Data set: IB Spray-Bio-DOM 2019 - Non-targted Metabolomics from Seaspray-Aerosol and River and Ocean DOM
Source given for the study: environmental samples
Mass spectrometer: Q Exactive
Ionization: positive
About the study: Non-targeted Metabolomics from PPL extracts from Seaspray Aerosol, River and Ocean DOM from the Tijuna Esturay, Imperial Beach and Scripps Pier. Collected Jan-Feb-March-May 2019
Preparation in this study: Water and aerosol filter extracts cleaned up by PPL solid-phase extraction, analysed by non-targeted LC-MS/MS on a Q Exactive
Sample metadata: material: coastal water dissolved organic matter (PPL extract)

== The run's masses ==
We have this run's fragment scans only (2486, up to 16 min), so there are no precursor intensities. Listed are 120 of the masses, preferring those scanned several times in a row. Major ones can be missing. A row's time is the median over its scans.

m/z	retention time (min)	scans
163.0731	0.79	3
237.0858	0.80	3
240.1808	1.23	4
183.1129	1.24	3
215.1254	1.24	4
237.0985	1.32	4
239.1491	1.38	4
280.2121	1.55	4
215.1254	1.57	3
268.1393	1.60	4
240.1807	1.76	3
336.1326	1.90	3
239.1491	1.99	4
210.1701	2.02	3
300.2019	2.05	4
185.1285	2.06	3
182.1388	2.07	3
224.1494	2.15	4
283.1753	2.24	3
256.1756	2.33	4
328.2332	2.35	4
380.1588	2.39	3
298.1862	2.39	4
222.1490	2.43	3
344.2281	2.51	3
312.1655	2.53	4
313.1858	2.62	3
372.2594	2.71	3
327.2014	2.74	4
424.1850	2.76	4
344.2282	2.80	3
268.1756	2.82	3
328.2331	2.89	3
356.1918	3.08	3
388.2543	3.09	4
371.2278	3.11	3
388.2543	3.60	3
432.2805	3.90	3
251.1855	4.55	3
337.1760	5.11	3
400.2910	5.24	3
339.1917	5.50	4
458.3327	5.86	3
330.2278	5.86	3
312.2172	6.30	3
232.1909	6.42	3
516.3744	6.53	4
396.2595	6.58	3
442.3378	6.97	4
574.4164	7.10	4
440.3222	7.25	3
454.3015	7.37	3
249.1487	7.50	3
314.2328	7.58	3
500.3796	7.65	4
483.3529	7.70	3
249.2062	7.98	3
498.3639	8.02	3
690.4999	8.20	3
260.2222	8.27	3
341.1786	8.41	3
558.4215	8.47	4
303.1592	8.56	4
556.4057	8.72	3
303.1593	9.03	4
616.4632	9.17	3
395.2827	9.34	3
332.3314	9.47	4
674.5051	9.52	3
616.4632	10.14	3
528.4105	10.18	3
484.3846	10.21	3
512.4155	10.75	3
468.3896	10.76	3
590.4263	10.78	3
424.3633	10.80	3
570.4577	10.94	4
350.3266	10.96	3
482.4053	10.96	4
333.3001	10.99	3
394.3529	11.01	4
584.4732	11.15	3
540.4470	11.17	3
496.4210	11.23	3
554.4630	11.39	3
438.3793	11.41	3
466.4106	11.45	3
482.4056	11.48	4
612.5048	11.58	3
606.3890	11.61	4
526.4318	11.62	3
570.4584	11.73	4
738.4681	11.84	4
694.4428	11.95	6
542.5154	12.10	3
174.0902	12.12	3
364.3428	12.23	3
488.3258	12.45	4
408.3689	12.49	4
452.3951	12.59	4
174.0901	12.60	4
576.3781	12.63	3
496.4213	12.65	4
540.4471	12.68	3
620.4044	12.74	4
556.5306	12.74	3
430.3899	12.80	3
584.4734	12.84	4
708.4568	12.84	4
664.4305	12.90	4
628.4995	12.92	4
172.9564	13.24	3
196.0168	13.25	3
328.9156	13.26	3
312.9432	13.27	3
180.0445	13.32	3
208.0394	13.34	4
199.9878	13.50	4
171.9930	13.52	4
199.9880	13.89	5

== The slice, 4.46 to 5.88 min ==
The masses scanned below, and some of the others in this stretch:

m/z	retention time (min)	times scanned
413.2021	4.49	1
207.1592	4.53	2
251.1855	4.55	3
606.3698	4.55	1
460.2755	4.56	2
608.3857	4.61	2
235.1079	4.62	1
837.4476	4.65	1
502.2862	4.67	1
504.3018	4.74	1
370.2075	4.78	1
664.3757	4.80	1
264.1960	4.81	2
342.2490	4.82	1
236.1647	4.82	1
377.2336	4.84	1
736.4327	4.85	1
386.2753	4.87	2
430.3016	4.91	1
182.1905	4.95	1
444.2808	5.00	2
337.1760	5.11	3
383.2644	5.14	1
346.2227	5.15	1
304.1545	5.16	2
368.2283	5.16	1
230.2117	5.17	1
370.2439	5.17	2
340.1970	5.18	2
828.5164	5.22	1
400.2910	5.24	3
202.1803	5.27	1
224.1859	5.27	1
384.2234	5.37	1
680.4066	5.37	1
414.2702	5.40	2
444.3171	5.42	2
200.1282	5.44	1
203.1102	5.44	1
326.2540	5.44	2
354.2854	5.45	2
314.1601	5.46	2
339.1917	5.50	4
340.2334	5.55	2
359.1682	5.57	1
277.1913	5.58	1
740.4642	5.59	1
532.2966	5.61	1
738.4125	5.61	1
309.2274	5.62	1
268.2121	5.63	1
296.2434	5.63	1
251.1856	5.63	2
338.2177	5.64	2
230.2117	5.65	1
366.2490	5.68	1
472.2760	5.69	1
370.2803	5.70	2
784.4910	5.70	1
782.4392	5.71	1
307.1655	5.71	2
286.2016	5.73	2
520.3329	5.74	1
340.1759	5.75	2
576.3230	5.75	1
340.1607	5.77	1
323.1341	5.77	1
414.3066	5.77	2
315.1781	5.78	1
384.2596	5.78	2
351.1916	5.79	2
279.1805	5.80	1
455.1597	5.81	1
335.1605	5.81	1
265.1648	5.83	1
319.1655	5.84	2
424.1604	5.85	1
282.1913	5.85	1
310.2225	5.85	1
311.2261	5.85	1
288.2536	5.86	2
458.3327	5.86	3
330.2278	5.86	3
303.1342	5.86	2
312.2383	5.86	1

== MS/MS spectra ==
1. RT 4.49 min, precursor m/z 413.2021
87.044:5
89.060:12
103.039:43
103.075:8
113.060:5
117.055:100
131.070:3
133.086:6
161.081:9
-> Ion C17H33O11+, likely [M+H]+ of C17H32O11; structure open. Class: Carboxylic acids and derivatives.
Chance of each structure for C17H32O11 [M+H]+: COC(=O)COCCOCCOCCOCCOCCOCCOCC(=O)O (50%); none of these (50%)
Assigned peaks: 161.081 C7H13O4+; 117.055 C5H9O3+; 113.060 C6H9O2+; 103.075 C5H11O2+; 103.039 C4H7O3+; 89.060 C4H9O2+; 87.044 C4H7O2+

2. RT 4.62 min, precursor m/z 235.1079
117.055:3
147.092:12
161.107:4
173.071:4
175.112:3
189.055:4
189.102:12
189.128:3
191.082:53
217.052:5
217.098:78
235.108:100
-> Tentatively 4-(2-hydroxyethyl)-6,7-dimethyl-1H-quinoxaline-2,3-dione, Cc1cc2[nH]c(=O)c(=O)n(CCO)c2cc1C (C12H14N2O3, [M+H]+).
Chance of each structure for C12H14N2O3 [M+H]+: 4-(2-hydroxyethyl)-6,7-dimethyl-1H-quinoxaline-2,3-dione, Cc1cc2[nH]c(=O)c(=O)n(CCO)c2cc1C (56%); none of these (44%)
Assigned peaks: 235.108 precursor; 217.098 C12H13N2O2+; 191.082 C10H11N2O2+; 189.102 C11H13N2O+; 189.055 C11H9O3+; 173.071 C10H9N2O+; 161.107 C10H13N2+; 147.092 C9H11N2+

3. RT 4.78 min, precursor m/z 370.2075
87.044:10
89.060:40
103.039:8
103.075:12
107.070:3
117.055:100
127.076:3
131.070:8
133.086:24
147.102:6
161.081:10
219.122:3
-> Ion C15H32NO9+, likely [M+NH4]+ of C15H28O9; structure open. Class: Carboxylic acids and derivatives.
Chance of each structure for C15H28O9 [M+NH4]+: COC(=O)CCOCCOCCOCCOCCOCC(=O)OC (17%); COC(=O)CCOCCOCCOCCOCCOCCC(=O)O (13%); CCOC(=O)COCCOCCOCCOCCOCC(=O)OC (in silico) (9%); none of these (61%)
Assigned peaks: 161.081 C7H13O4+; 147.102 C7H15O3+; 131.070 C6H11O3+; 117.055 C5H9O3+; 103.075 C5H11O2+; 103.039 C4H7O3+; 89.060 C4H9O2+; 87.044 C4H7O2+

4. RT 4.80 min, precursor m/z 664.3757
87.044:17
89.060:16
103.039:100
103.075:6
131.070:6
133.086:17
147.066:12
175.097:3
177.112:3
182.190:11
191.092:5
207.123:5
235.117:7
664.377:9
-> Ion C28H58NO16+, likely [M+NH4]+ of C28H54O16; structure open. Class: Carboxylic acids and derivatives.
Chance of each structure for C28H54O16 [M+NH4]+: COC(=O)CCOCCOCCOCCOCCOCCOCCOCCOCCOCCOCCOCCOCC(=O)O (12%); CC(=O)OCCOCCOCCOCCOCCOCCOCCOCCOCCOCCOCCOCCOCC(=O)O (11%); COC(=O)COCCOCCOCCOCCOCCOCCOCCOCCOCCOCCOCCOCC(=O)OC (9%); COC(=O)CCOCCOCCOCCOCCOCCOCCOCCOCCOCCOCCOCCOC(=O)OC (in silico) (3%); none of these (65%)
Assigned peaks: 664.377 precursor; 235.117 C10H19O6+; 207.123 C9H19O5+; 191.092 C8H15O5+; 182.190 C12H24N+; 147.066 C6H11O4+; 131.070 C6H11O3+; 103.075 C5H11O2+; 103.039 C4H7O3+; 89.060 C4H9O2+; 87.044 C4H7O2+

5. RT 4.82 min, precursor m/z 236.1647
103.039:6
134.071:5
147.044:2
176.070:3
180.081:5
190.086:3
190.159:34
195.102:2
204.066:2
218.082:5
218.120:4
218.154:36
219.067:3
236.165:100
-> Ion C14H22NO2+, likely [M+H]+ of C14H21NO2; structure open.
Assigned peaks: 236.165 precursor; 218.154 C14H20NO+; 190.159 C13H20N+

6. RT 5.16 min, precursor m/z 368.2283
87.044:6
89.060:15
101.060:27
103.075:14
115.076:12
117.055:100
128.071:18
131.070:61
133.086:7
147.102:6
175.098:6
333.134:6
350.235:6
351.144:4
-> Ion C16H34NO8+, likely [M+NH4]+ of C16H30O8; structure open.
Chance of each structure for C16H30O8 [M+NH4]+: CCOC(=O)CCOCCOCCOCCOCCC(=O)OCC (16%); C=CCOCCOCCOCCOCCOCCOCC(=O)OC (10%); C=CCOCCOCCOCCOCCOCCOCCC(=O)O (6%); C=COCCOCCOCCOCCOCCOCCC(=O)OC (4%); none of these (64%)
Assigned peaks: 147.102 C7H15O3+; 131.070 C6H11O3+; 117.055 C5H9O3+; 115.076 C6H11O2+; 103.075 C5H11O2+; 101.060 C5H9O2+; 89.060 C4H9O2+; 87.044 C4H7O2+

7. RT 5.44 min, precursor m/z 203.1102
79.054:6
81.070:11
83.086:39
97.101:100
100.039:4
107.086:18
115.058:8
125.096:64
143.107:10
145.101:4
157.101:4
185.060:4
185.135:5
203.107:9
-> Best ion formula, uncertain: C10H19O2S+.
Assigned peaks: 143.107 C8H15O2+; 125.096 C8H13O+; 115.058 C6H11S+; 107.086 C8H11+; 97.101 C7H13+; 83.086 C6H11+; 81.070 C6H9+; 79.054 C6H7+

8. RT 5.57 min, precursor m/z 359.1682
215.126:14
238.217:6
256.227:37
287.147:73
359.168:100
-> Ion C15H28NaO8+, likely [M+Na]+ of C15H28O8; structure open. This ion alone may not settle the call.
Assigned peaks: 359.168 precursor; 287.147 C12H24NaO6+; 215.126 C9H20NaO4+

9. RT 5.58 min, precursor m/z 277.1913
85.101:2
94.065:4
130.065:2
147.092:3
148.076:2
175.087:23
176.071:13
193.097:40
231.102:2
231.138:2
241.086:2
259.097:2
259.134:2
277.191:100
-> Ion C16H25N2O2+, likely [M+H]+ of C16H24N2O2; structure open.
Assigned peaks: 277.191 precursor; 231.138 C15H19O2+; 193.097 C10H13N2O2+; 176.071 C10H10NO2+; 175.087 C10H11N2O+; 148.076 C9H10NO+; 147.092 C9H11N2+; 94.065 C6H8N+; 85.101 C6H13+

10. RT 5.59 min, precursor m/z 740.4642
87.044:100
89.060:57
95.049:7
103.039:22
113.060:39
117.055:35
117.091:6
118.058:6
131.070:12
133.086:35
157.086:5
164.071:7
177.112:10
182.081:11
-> Tentatively HO-PEG16-OH, OCCOCCOCCOCCOCCOCCOCCOCCOCCOCCOCCOCCOCCOCCOCCOCCO (C32H66O17, [M+NH4]+).
Chance of each structure for C32H66O17 [M+NH4]+: HO-PEG16-OH, OCCOCCOCCOCCOCCOCCOCCOCCOCCOCCOCCOCCOCCOCCOCCOCCO (59%); CCOC(O)COCCOCCOCCOCCOCCOCCOCCOCCOCCOCCOCCOCCOCCOCCO (5%); none of these (36%)
Assigned peaks: 182.081 C9H12NO3+; 177.112 C8H17O4+; 164.071 C9H10NO2+; 157.086 C8H13O3+; 131.070 C6H11O3+; 117.091 C6H13O2+; 117.055 C5H9O3+; 113.060 C6H9O2+; 103.039 C4H7O3+; 95.049 C6H7O+; 89.060 C4H9O2+; 87.044 C4H7O2+

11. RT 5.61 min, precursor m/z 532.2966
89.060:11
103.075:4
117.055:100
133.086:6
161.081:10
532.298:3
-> [M+NH4]+ of C22H42O13; a weak lead is COC(=O)COCCOCCOCCOCCOCCOCCOCCOCCOCC(=O)OC or something close to it. Class: Carboxylic acids and derivatives.
Chance of each structure for C22H42O13 [M+NH4]+: COC(=O)COCCOCCOCCOCCOCCOCCOCCOCCOCC(=O)OC (42%); O=C(O)CCOCCOCCOCCOCCOCCOCCOCCOCCOCCC(=O)O (26%); none of these (32%)
Assigned peaks: 532.298 precursor; 161.081 C7H13O4+; 117.055 C5H9O3+; 89.060 C4H9O2+

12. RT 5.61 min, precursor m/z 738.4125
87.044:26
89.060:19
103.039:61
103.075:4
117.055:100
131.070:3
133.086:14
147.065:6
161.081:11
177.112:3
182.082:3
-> Tentatively COC(=O)COCCOCCOCCOCCOCCOCCOCCOCCOCCOCCOCCOCCOCCOCC(=O)O (C31H60O18, [M+NH4]+). Class: Carboxylic acids and derivatives.
Chance of each structure for C31H60O18 [M+NH4]+: COC(=O)COCCOCCOCCOCCOCCOCCOCCOCCOCCOCCOCCOCCOCCOCC(=O)O (54%); none of these (46%)
Assigned peaks: 161.081 C7H13O4+; 147.065 C6H11O4+; 117.055 C5H9O3+; 103.039 C4H7O3+; 89.060 C4H9O2+; 87.044 C4H7O2+

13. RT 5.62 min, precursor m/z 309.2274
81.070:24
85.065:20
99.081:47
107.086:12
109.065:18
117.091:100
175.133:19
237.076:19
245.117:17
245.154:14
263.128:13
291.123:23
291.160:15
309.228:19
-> Best ion formula, uncertain: C15H33O6+.
Assigned peaks: 309.228 precursor; 175.133 C9H19O3+; 117.091 C6H13O2+; 109.065 C7H9O+; 107.086 C8H11+; 99.081 C6H11O+; 85.065 C5H9O+; 81.070 C6H9+

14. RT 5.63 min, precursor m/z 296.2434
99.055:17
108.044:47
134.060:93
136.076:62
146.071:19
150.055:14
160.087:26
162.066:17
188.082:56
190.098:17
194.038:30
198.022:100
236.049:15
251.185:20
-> Ion formula C14H34NO5+; adduct and structure open. This scan alone may not settle the call.

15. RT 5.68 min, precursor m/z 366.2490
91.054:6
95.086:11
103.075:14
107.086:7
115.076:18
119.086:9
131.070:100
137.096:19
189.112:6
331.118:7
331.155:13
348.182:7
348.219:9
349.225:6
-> Best ion formula, uncertain: C17H36NO7+. This ion alone may not settle the call.
Assigned peaks: 189.112 C9H17O4+; 137.096 C9H13O+; 131.070 C6H11O3+; 119.086 C9H11+; 115.076 C6H11O2+; 107.086 C8H11+; 103.075 C5H11O2+; 95.086 C7H11+; 91.054 C7H7+

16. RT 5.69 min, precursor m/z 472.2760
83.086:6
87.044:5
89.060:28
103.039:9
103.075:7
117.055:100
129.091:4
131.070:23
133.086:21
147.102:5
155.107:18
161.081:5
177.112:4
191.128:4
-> Ion C20H42NO11+, likely [M+NH4]+ of C20H38O11; structure open. Class: Carboxylic acids and derivatives. This scan alone may not settle the call.
Chance of each structure for C20H38O11 [M+NH4]+: CCOC(=O)CCOCCOCCOCCOCCOCCOCCOCC(=O)OC (16%); COC(=O)CCOCCOCCOCCOCCOCCOCCOCCC(=O)OC (14%); CCOC(=O)COCCOCCOCCOCCOCCOCCOCC(=O)OCC (8%); none of these (62%)
Assigned peaks: 161.081 C7H13O4+; 155.107 C9H15O2+; 147.102 C7H15O3+; 131.070 C6H11O3+; 129.091 C7H13O2+; 117.055 C5H9O3+; 103.075 C5H11O2+; 103.039 C4H7O3+; 89.060 C4H9O2+; 87.044 C4H7O2+; 83.086 C6H11+

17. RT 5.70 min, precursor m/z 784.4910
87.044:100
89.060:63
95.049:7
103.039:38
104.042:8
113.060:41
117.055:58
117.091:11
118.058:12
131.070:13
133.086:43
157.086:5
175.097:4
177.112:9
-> Tentatively HO-PEG17-OH, OCCOCCOCCOCCOCCOCCOCCOCCOCCOCCOCCOCCOCCOCCOCCOCCOCCO (C34H70O18, [M+NH4]+).
Chance of each structure for C34H70O18 [M+NH4]+: HO-PEG17-OH, OCCOCCOCCOCCOCCOCCOCCOCCOCCOCCOCCOCCOCCOCCOCCOCCOCCO (58%); none of these (42%)
Assigned peaks: 177.112 C8H17O4+; 175.097 C8H15O4+; 157.086 C8H13O3+; 131.070 C6H11O3+; 117.091 C6H13O2+; 117.055 C5H9O3+; 113.060 C6H9O2+; 103.039 C4H7O3+; 95.049 C6H7O+; 89.060 C4H9O2+; 87.044 C4H7O2+

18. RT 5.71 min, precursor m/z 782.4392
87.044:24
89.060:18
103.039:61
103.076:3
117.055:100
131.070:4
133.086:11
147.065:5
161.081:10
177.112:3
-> Tentatively COC(=O)COCCOCCOCCOCCOCCOCCOCCOCCOCCOCCOCCOCCOCCOCCOCC(=O)O (C33H64O19, [M+NH4]+). Class: Carboxylic acids and derivatives.
Chance of each structure for C33H64O19 [M+NH4]+: COC(=O)COCCOCCOCCOCCOCCOCCOCCOCCOCCOCCOCCOCCOCCOCCOCC(=O)O (66%); none of these (34%)
Assigned peaks: 161.081 C7H13O4+; 147.065 C6H11O4+; 131.070 C6H11O3+; 117.055 C5H9O3+; 103.039 C4H7O3+; 89.060 C4H9O2+; 87.044 C4H7O2+

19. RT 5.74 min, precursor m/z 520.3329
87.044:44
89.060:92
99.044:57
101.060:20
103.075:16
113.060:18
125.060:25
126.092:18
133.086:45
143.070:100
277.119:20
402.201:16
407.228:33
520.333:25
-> Ion C22H50NO12+, likely [M+NH4]+ of C22H46O12; structure open.
Chance of each structure for C22H46O12 [M+NH4]+: undecaethylene glycol, OCCOCCOCCOCCOCCOCCOCCOCCOCCOCCOCCO (10%); none of these (90%)
Assigned peaks: 520.333 precursor; 407.228 C19H35O9+; 143.070 C7H11O3+; 125.060 C7H9O2+; 113.060 C6H9O2+; 103.075 C5H11O2+; 101.060 C5H9O2+; 99.044 C5H7O2+; 89.060 C4H9O2+; 87.044 C4H7O2+

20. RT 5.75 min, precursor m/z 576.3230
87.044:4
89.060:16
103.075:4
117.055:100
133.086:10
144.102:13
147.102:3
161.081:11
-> Ion C24H50NO14+, likely [M+NH4]+ of C24H46O14; structure open. Class: Carboxylic acids and derivatives.
Chance of each structure for C24H46O14 [M+NH4]+: O=C(O)CCOCCOCCOCCOCCOCCOCCOCCOCCOCCOCCC(=O)O (24%); COC(=O)COCCOCCOCCOCCOCCOCCOCCOCCOCCOCC(=O)OC (22%); none of these (54%)
Assigned peaks: 161.081 C7H13O4+; 117.055 C5H9O3+; 103.075 C5H11O2+; 89.060 C4H9O2+

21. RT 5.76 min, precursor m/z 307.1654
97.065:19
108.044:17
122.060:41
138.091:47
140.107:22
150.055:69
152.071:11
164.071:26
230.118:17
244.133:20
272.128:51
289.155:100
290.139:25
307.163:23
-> Ion formula C16H23N2O4+; adduct and structure open.
Assigned peaks: 307.163 precursor; 290.139 C16H20NO4+; 289.155 C16H21N2O3+; 272.128 C16H18NO3+; 244.133 C15H18NO2+; 230.118 C14H16NO2+; 164.071 C9H10NO2+; 152.071 C8H10NO2+; 150.055 C8H8NO2+; 140.107 C8H14NO+; 138.091 C8H12NO+; 122.060 C7H8NO+; 108.044 C6H6NO+; 97.065 C6H9O+

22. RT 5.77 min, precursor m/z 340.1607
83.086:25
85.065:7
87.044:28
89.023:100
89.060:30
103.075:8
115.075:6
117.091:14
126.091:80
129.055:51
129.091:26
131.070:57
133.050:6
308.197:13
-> Best ion formula, uncertain: C13H26NO9+.
Assigned peaks: 133.050 C5H9O4+; 131.070 C6H11O3+; 129.091 C7H13O2+; 129.055 C6H9O3+; 117.091 C6H13O2+; 115.075 C6H11O2+; 103.075 C5H11O2+; 89.060 C4H9O2+; 89.023 C3H5O3+; 87.044 C4H7O2+; 85.065 C5H9O+; 83.086 C6H11+

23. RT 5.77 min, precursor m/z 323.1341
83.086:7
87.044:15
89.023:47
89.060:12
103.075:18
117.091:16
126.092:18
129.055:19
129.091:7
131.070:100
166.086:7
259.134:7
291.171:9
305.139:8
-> Best ion formula, uncertain: C13H23O9+. This ion alone may not settle the call.
Assigned peaks: 131.070 C6H11O3+; 129.091 C7H13O2+; 129.055 C6H9O3+; 117.091 C6H13O2+; 103.075 C5H11O2+; 89.060 C4H9O2+; 89.023 C3H5O3+; 87.044 C4H7O2+; 83.086 C6H11+

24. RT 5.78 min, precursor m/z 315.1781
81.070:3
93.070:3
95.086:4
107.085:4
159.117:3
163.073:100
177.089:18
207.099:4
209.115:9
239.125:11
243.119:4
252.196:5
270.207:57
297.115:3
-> Ion C14H28NaO6+, likely [M+Na]+ of C14H28O6; structure open. This ion alone may not settle the call.
Assigned peaks: 239.125 C11H20NaO4+; 209.115 C10H18NaO3+

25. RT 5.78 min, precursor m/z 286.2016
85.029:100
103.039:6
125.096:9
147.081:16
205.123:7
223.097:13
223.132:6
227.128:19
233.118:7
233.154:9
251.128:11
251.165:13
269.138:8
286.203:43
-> Ion formula C15H28NO4+; adduct and structure open. This scan alone may not settle the call.
Assigned peaks: 286.203 precursor; 251.165 C15H23O3+; 233.154 C15H21O2+; 227.128 C12H19O4+; 223.132 C13H19O3+; 205.123 C13H17O2+; 147.081 C10H11O+; 125.096 C8H13O+; 103.039 C4H7O3+; 85.029 C4H5O2+

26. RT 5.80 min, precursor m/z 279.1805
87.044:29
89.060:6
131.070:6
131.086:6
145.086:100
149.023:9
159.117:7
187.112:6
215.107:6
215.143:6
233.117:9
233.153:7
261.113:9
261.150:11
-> Ion C13H27O6+, likely [M+H]+ of C13H26O6; structure open.
Assigned peaks: 159.117 C12H15+; 145.086 C7H13O3+; 131.086 C10H11+; 131.070 C6H11O3+; 89.060 C4H9O2+; 87.044 C4H7O2+

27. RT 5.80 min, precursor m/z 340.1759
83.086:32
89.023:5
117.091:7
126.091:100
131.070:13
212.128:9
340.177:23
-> Ion formula C17H26NO6+; adduct and structure open.
Assigned peaks: 340.177 precursor; 212.128 C11H18NO3+; 131.070 C6H11O3+; 126.091 C7H12NO+; 117.091 C6H13O2+; 89.023 C3H5O3+; 83.086 C6H11+

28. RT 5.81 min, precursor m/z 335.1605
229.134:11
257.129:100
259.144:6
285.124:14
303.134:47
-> Ion C17H23N2O5+, likely [M+H]+ of C17H22N2O5; structure open.
Assigned peaks: 303.134 C16H19N2O4+; 285.124 C16H17N2O3+; 259.144 C15H19N2O2+; 257.129 C15H17N2O2+; 229.134 C14H17N2O+

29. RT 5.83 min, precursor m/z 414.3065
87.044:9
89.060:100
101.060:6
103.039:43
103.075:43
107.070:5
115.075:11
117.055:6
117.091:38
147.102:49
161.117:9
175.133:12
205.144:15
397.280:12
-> Ion C19H44NO8+, likely [M+NH4]+ of C19H40O8; structure open. Class: Organooxygen compounds.
Assigned peaks: 397.280 C19H41O8+; 205.144 C10H21O4+; 175.133 C9H19O3+; 161.117 C8H17O3+; 147.102 C7H15O3+; 117.091 C6H13O2+; 117.055 C5H9O3+; 115.075 C6H11O2+; 107.070 C4H11O3+; 103.075 C5H11O2+; 103.039 C4H7O3+; 101.060 C5H9O2+; 89.060 C4H9O2+; 87.044 C4H7O2+

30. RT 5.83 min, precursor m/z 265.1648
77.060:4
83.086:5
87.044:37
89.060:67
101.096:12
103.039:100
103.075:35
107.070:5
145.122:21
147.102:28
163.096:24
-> Ion C12H25O6+, likely [M+H]+ of C12H24O6; structure open.
Assigned peaks: 163.096 C7H15O4+; 147.102 C7H15O3+; 145.122 C8H17O2+; 107.070 C4H11O3+; 103.075 C5H11O2+; 103.039 C4H7O3+; 101.096 C6H13O+; 89.060 C4H9O2+; 87.044 C4H7O2+; 83.086 C6H11+; 77.060 C3H9O2+

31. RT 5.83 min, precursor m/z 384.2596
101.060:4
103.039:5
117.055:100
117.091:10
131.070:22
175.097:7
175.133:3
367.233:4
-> Ion C17H38NO8+, likely [M+NH4]+ of C17H34O8; structure open. Class: Carboxylic acids and derivatives.
Assigned peaks: 175.097 C8H15O4+; 131.070 C6H11O3+; 117.091 C6H13O2+; 117.055 C5H9O3+; 103.039 C4H7O3+

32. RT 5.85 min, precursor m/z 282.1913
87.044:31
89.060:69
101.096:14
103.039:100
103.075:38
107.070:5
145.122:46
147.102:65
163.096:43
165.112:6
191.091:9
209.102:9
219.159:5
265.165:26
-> Comes out with scan 30, and together they fit one molecule, C12H24O6, as [M+H]+ there and [M+NH4]+ here. Tentatively 2-[2-[2-(2-butoxyethoxy)ethoxy]ethoxy]acetic acid, CCCCOCCOCCOCCOCC(=O)O (C12H24O6, [M+NH4]+).
Chance of each structure for C12H24O6 [M+NH4]+: 2-[2-[2-(2-butoxyethoxy)ethoxy]ethoxy]acetic acid, CCCCOCCOCCOCCOCC(=O)O (52%); none of these (48%)
Assigned peaks: 265.165 C12H25O6+; 219.159 C11H23O4+; 209.102 C8H17O6+; 165.112 C7H17O4+; 163.096 C7H15O4+; 147.102 C7H15O3+; 145.122 C8H17O2+; 107.070 C4H11O3+; 103.075 C5H11O2+; 103.039 C4H7O3+; 101.096 C6H13O+; 89.060 C4H9O2+; 87.044 C4H7O2+

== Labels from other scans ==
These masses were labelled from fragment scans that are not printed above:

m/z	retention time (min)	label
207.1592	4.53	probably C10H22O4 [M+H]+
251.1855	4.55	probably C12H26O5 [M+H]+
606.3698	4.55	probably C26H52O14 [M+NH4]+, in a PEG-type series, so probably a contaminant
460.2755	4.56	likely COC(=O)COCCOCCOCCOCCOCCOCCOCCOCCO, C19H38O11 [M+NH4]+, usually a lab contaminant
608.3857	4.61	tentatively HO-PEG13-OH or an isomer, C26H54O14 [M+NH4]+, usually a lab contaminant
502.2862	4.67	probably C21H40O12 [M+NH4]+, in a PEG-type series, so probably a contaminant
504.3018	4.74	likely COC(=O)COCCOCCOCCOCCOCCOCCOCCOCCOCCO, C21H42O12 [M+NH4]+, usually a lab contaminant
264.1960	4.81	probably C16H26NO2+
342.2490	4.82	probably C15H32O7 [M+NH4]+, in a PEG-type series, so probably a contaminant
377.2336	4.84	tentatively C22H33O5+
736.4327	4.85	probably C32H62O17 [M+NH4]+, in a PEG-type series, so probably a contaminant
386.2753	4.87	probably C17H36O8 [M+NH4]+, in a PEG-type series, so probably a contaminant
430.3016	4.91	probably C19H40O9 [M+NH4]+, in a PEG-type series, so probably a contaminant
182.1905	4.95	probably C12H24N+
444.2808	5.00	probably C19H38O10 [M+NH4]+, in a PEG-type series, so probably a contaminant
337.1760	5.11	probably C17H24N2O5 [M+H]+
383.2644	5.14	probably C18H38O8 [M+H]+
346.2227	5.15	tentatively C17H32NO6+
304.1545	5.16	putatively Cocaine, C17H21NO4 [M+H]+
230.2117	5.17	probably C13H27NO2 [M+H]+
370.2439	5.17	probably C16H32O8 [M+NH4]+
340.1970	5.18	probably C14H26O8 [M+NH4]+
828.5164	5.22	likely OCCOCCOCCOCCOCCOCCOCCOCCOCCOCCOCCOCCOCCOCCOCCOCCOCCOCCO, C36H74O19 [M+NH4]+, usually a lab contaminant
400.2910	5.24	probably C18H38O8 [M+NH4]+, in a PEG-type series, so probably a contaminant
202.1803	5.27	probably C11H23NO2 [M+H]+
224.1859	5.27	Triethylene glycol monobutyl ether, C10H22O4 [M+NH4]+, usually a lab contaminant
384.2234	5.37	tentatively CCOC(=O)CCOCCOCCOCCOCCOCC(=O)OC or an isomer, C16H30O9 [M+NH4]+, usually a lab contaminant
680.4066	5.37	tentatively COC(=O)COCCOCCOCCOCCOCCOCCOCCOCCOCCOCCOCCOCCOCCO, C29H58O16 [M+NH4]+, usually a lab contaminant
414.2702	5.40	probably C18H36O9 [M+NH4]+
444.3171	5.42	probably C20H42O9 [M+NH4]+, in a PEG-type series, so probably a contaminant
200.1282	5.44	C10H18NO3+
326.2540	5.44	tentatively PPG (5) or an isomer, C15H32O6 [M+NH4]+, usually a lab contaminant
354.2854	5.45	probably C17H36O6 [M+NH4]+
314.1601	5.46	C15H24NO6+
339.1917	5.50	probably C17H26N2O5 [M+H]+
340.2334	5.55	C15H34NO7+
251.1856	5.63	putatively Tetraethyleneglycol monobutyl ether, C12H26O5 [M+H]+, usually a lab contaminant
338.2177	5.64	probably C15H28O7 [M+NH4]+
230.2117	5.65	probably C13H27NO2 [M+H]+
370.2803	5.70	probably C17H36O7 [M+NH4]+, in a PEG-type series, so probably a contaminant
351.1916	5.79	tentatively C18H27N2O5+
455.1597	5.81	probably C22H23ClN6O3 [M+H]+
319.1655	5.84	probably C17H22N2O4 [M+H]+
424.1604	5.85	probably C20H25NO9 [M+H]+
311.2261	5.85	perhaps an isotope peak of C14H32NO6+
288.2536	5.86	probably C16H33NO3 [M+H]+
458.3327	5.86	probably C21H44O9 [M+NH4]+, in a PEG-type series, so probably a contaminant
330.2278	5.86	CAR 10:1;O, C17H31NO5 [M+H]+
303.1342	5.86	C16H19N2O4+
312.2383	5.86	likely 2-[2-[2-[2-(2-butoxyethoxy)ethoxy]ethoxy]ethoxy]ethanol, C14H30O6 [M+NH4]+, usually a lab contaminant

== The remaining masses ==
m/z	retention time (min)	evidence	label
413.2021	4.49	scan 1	probably C17H32O11 [M+H]+
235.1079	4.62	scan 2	tentatively 4-(2-hydroxyethyl)-6,7-dimethyl-1H-quinoxaline-2,3-dione, C12H14N2O3 [M+H]+
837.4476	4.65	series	likely a PEG-type polymer or detergent, in a series 44.026 Da apart in neutral mass
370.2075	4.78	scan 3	probably C15H28O9 [M+NH4]+
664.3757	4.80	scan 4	probably C28H54O16 [M+NH4]+
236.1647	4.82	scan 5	probably C14H21NO2 [M+H]+
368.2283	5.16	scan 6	probably C16H30O8 [M+NH4]+
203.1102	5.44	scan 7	tentatively C10H19O2S+
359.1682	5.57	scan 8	probably C15H28O8 [M+Na]+
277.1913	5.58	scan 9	probably C16H24N2O2 [M+H]+
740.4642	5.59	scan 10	tentatively HO-PEG16-OH, C32H66O17 [M+NH4]+, usually a lab contaminant
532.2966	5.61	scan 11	tentatively COC(=O)COCCOCCOCCOCCOCCOCCOCCOCCOCC(=O)OC or an isomer, C22H42O13 [M+NH4]+, usually a lab contaminant
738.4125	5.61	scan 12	tentatively COC(=O)COCCOCCOCCOCCOCCOCCOCCOCCOCCOCCOCCOCCOCCOCC(=O)O, C31H60O18 [M+NH4]+, usually a lab contaminant
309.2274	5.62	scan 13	tentatively C15H33O6+
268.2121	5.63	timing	probably [M+NH4]+ of the molecule that gives 251.1856 (putatively Tetraethyleneglycol monobutyl ether), usually a lab contaminant
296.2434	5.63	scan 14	probably C14H34NO5+
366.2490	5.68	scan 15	tentatively C17H36NO7+
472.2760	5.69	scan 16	probably C20H38O11 [M+NH4]+
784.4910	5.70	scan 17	tentatively HO-PEG17-OH, C34H70O18 [M+NH4]+, usually a lab contaminant
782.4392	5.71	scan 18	tentatively COC(=O)COCCOCCOCCOCCOCCOCCOCCOCCOCCOCCOCCOCCOCCOCCOCC(=O)O, C33H64O19 [M+NH4]+, usually a lab contaminant
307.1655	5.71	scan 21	C16H23N2O4+
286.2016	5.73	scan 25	probably C15H28NO4+
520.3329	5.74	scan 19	probably C22H46O12 [M+NH4]+
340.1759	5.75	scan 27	C17H26NO6+
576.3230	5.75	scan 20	probably C24H46O14 [M+NH4]+
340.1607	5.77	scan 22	tentatively C13H26NO9+
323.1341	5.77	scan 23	tentatively C13H23O9+
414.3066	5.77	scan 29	probably C19H40O8 [M+NH4]+, in a PEG-type series, so probably a contaminant
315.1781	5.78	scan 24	probably C14H28O6 [M+Na]+
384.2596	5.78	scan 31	probably C17H34O8 [M+NH4]+
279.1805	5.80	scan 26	probably C13H26O6 [M+H]+
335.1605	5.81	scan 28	probably C17H22N2O5 [M+H]+
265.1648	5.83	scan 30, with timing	probably [M+H]+ of the molecule that gives 282.1913 (C12H24O6), usually a lab contaminant
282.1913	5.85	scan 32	tentatively 2-[2-[2-(2-butoxyethoxy)ethoxy]ethoxy]acetic acid, C12H24O6 [M+NH4]+, usually a lab contaminant
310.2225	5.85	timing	probably [M+NH4]+ of the molecule that gives 315.1781 (C14H28O6)

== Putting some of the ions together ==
- At 5.63 min, 2 masses probably come from one molecule, putatively Tetraethyleneglycol monobutyl ether (C12H26O5), usually a lab contaminant: 251.1856 [M+H]+ and 268.2121 [M+NH4]+.
- At 5.78 min, 2 masses probably come from one molecule, C14H28O6: 315.1781 [M+Na]+ and 310.2225 [M+NH4]+.
- At 5.85 min, 2 masses probably come from one molecule, tentatively 2-[2-[2-(2-butoxyethoxy)ethoxy]ethoxy]acetic acid (C12H24O6), usually a lab contaminant: 282.1913 [M+NH4]+ and 265.1648 [M+H]+.